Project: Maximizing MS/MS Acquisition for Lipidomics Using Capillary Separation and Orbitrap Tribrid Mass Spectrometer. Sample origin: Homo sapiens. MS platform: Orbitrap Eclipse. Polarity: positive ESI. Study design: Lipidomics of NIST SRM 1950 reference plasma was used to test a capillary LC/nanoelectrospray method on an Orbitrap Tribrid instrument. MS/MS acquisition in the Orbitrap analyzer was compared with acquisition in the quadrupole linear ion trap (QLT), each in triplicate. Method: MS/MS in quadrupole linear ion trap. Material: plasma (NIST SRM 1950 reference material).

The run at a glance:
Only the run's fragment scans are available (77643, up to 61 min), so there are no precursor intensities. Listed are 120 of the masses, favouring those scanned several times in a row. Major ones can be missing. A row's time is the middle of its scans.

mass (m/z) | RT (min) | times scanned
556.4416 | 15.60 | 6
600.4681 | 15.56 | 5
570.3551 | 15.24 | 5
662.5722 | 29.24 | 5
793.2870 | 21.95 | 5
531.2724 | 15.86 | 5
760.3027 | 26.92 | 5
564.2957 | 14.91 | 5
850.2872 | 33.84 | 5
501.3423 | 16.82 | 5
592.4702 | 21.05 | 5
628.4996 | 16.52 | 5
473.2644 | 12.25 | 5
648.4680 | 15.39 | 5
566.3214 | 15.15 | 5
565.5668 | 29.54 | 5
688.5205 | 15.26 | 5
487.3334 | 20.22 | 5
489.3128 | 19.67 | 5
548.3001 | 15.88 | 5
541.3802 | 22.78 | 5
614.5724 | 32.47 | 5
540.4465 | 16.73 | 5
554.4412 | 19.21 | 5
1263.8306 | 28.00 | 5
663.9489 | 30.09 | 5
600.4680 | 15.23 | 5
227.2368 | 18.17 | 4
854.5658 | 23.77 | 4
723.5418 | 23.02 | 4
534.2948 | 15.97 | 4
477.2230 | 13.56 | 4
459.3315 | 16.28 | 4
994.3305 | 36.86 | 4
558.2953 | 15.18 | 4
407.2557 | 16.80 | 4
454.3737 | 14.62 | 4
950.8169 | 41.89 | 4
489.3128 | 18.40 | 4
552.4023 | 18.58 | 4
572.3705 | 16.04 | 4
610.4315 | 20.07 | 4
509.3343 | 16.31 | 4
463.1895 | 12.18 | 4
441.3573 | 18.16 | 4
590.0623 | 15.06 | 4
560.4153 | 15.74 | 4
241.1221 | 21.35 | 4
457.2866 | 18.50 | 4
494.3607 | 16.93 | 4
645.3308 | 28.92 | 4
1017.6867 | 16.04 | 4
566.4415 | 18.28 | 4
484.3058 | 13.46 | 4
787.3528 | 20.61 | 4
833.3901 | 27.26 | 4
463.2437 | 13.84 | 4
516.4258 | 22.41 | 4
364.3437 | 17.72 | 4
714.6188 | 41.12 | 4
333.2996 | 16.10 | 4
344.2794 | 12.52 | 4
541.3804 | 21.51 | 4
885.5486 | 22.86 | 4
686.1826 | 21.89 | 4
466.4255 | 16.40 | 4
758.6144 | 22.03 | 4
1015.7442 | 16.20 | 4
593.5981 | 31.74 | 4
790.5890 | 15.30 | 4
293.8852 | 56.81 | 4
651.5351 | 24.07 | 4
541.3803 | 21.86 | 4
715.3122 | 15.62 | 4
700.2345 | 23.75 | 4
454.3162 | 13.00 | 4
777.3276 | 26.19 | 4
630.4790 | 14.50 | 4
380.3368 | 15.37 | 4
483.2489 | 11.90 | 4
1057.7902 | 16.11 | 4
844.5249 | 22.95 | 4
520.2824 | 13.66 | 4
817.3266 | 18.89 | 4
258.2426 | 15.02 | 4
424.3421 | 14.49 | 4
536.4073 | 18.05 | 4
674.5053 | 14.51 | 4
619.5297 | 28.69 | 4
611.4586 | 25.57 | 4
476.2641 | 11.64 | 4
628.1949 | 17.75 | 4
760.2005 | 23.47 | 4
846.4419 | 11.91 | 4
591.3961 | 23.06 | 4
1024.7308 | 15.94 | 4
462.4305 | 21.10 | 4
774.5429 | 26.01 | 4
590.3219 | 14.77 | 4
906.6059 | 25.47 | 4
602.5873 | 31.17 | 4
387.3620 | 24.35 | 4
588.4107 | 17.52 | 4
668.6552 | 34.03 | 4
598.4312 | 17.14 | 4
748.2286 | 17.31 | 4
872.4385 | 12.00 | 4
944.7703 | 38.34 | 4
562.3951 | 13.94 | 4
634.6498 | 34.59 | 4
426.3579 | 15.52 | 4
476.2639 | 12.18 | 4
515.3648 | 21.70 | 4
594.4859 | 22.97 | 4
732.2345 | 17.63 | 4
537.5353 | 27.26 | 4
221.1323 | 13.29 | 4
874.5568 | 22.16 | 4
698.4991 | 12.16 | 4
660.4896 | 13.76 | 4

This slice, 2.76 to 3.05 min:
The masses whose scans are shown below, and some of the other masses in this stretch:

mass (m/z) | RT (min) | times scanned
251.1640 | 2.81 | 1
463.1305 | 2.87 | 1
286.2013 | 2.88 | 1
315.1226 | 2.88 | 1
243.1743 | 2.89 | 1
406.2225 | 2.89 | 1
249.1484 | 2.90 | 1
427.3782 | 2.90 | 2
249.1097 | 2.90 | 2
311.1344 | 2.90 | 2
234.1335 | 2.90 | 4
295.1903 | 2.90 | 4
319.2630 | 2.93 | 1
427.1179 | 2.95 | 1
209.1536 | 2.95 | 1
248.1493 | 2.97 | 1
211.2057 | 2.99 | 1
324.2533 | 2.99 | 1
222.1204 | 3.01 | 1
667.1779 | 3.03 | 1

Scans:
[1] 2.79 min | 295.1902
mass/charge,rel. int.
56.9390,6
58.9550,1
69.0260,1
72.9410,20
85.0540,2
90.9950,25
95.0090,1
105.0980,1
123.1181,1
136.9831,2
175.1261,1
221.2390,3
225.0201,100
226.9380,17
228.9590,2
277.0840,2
Likely siloxane background ion. This scan alone may not settle the call. Confidence 0.93.

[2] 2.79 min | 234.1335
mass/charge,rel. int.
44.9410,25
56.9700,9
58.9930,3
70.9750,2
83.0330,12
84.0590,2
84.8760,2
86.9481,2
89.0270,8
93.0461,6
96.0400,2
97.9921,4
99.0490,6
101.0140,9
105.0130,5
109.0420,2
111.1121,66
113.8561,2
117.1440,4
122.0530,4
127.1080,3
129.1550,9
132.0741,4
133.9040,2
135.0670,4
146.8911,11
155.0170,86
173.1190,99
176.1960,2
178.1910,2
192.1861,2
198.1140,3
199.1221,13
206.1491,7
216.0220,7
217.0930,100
Best ion formula, uncertain: C10H20NO5+. Some main peaks are unassigned, so the spectrum may be mixed.

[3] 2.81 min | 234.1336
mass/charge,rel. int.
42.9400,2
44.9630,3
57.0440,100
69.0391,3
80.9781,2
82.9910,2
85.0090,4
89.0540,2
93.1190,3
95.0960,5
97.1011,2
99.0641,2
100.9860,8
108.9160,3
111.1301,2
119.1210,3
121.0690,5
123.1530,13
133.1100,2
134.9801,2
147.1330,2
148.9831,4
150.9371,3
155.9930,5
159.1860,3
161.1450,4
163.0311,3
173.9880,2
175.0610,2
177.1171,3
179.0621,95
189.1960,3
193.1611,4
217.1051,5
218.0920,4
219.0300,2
Best ion formula, uncertain: C10H20NO5+. This scan alone may not settle the call. Some main peaks are unassigned, so the spectrum may be mixed.

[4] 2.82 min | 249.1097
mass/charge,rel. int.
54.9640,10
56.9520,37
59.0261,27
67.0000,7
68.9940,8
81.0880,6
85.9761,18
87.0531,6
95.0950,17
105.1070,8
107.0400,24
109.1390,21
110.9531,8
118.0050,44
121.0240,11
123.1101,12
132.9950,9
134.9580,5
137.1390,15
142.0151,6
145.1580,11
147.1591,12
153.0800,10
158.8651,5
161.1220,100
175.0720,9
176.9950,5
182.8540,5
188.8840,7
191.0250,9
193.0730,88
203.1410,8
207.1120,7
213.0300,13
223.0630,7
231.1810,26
Best ion formula, uncertain: C12H18NaO4+. This scan alone may not settle the call. Some main peaks are unassigned, so the spectrum may be mixed.

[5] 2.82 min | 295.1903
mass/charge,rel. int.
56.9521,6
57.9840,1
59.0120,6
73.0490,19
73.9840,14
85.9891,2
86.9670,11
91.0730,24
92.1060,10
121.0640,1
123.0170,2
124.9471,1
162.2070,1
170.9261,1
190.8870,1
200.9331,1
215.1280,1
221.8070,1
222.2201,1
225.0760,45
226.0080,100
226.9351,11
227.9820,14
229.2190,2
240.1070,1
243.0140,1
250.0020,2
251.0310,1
Likely siloxane background ion. This scan alone may not settle the call. Confidence 0.93.

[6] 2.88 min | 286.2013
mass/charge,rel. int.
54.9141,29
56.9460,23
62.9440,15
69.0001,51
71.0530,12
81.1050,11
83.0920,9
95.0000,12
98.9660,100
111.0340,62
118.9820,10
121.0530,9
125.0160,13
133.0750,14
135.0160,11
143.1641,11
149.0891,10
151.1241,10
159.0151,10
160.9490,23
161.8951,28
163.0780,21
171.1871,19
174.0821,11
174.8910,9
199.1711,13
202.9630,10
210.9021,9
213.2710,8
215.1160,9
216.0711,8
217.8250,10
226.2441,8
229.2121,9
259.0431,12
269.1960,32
Best ion formula, uncertain: C15H28NO4+. Some main peaks are unassigned, so the spectrum may be mixed.

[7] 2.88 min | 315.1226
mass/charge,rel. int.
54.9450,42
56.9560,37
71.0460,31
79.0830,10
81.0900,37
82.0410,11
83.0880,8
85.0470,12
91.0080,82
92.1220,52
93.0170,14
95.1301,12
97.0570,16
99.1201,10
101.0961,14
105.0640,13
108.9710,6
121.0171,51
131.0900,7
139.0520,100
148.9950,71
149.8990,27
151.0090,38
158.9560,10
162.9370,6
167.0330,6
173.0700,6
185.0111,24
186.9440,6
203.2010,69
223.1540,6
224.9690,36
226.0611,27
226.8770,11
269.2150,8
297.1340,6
Formula: undetermined. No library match.

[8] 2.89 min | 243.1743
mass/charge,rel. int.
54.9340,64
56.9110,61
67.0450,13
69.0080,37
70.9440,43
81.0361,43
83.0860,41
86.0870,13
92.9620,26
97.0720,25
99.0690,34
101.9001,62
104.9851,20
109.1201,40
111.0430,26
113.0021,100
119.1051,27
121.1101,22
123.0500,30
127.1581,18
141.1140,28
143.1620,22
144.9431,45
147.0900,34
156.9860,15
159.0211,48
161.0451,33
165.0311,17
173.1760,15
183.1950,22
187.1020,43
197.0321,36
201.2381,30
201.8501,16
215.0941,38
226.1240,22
Formula: undetermined. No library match.

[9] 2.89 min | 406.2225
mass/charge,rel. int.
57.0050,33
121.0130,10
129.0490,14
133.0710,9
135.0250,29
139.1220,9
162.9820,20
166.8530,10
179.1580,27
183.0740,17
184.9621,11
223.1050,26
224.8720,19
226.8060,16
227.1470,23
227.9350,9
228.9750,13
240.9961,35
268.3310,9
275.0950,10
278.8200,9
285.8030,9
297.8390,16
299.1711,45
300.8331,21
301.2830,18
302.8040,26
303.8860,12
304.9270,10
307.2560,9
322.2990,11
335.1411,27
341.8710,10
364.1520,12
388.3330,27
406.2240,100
Formula: undetermined. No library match.

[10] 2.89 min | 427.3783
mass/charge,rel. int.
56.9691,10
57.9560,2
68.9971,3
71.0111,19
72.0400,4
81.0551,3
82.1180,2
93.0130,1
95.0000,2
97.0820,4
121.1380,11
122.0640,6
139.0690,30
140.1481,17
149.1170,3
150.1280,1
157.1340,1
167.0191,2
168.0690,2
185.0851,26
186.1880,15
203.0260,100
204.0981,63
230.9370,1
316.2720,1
Composition C26H51O4+; not identified further. This scan alone may not settle the call. Some main peaks are unassigned, so the spectrum may be mixed.

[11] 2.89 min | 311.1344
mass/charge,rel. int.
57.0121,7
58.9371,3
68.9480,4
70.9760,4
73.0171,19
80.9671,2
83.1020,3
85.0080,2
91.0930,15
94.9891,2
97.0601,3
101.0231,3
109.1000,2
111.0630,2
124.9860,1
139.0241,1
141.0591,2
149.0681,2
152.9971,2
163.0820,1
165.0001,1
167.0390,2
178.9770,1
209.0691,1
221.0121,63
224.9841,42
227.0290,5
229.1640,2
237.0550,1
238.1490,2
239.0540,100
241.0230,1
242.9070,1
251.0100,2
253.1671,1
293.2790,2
Likely siloxane background ion. This scan alone may not settle the call. Confidence 0.93.

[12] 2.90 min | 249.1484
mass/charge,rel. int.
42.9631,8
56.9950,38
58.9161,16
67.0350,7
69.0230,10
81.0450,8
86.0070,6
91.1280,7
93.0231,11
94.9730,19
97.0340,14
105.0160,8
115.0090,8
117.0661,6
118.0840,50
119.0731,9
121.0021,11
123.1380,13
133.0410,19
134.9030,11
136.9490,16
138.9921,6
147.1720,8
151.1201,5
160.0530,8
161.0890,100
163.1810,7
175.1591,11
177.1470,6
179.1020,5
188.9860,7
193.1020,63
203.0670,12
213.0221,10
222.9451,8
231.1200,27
Formula: undetermined. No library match.

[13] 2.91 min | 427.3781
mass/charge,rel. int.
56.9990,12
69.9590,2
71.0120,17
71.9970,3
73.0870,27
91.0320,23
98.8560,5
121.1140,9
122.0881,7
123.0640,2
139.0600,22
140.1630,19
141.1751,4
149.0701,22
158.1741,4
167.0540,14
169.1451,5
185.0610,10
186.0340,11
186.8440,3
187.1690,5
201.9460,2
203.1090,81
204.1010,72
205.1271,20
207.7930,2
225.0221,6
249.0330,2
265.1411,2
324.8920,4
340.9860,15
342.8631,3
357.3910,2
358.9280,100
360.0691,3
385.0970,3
Composition C26H51O4+; not identified further. This scan alone may not settle the call. Some main peaks are unassigned, so the spectrum may be mixed.

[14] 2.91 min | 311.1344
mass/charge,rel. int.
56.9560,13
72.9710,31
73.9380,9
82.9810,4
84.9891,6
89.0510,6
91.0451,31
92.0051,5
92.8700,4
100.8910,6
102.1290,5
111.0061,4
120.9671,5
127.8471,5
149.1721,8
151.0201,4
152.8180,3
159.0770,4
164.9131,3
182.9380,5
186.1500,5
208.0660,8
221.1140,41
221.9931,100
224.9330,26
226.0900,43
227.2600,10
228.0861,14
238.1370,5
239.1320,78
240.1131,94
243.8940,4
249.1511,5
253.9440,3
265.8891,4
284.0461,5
Likely siloxane background ion. This scan alone may not settle the call. Confidence 0.93.

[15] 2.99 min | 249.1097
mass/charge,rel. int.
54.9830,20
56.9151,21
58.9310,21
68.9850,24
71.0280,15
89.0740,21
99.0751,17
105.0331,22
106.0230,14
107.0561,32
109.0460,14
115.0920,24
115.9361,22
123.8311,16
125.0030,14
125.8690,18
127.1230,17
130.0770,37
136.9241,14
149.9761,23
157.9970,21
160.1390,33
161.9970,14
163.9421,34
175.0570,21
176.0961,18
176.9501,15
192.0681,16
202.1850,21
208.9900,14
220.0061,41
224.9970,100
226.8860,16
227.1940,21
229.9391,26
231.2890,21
Best ion formula, uncertain: C12H18NaO4+. This scan alone may not settle the call. Some main peaks are unassigned, so the spectrum may be mixed.

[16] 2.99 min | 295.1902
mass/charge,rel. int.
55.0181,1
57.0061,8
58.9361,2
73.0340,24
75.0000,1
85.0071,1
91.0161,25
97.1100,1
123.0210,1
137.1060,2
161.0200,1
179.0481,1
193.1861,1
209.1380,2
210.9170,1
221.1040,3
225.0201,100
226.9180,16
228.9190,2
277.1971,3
Likely siloxane background ion. This scan alone may not settle the call. Confidence 0.93.

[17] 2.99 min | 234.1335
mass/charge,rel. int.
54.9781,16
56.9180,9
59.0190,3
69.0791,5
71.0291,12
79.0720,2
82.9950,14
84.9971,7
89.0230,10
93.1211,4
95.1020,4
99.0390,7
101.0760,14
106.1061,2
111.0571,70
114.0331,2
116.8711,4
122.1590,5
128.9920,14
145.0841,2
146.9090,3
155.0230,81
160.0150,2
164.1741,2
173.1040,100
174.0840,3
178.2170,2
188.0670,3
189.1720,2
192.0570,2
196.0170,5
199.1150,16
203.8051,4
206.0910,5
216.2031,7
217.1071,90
Best ion formula, uncertain: C10H20NO5+.

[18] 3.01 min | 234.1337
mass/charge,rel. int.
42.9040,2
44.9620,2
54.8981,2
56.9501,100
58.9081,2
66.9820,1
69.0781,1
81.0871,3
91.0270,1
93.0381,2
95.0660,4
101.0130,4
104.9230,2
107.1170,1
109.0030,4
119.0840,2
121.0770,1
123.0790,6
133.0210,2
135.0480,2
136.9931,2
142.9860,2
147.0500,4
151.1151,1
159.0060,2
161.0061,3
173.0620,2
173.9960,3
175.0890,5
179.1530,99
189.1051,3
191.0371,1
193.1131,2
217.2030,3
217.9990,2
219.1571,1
Best ion formula, uncertain: C10H20NO5+. This scan alone may not settle the call. Some main peaks are unassigned, so the spectrum may be mixed.

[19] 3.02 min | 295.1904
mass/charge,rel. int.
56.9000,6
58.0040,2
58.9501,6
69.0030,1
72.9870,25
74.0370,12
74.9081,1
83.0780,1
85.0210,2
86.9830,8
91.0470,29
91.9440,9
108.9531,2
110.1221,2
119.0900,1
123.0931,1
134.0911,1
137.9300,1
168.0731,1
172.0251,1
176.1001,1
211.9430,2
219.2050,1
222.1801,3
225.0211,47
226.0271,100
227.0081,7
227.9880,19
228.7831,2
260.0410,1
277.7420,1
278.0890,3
Likely siloxane background ion. This scan alone may not settle the call. Confidence 0.93.

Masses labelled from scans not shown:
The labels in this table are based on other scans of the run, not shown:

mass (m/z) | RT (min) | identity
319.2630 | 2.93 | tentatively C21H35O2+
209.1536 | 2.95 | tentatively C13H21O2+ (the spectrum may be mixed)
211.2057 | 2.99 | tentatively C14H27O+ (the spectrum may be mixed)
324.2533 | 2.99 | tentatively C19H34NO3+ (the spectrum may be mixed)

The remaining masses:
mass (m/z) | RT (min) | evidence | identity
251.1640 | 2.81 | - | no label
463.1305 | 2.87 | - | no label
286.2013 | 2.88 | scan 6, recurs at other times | tentatively C15H28NO4+ (the spectrum may be mixed) (perhaps background, or a peak's tail)
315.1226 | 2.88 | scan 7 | no label
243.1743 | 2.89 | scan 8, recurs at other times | no label (perhaps background, or a peak's tail)
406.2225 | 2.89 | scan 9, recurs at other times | no label (perhaps background, or a peak's tail)
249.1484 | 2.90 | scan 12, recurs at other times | no label (perhaps background, or a peak's tail)
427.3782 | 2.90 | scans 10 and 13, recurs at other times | probably C26H51O4+ (the spectrum may be mixed) (perhaps background, or a peak's tail)
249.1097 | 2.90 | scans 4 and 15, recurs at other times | tentatively C12H18NaO4+ (the spectrum may be mixed) (perhaps background, or a peak's tail)
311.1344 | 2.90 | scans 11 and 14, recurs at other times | probably a siloxane background ion (perhaps background, or a peak's tail)
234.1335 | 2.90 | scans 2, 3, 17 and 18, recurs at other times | tentatively C10H20NO5+ (the spectrum may be mixed) (perhaps background, or a peak's tail)
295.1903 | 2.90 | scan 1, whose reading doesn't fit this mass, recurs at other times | no label (perhaps background, or a peak's tail)
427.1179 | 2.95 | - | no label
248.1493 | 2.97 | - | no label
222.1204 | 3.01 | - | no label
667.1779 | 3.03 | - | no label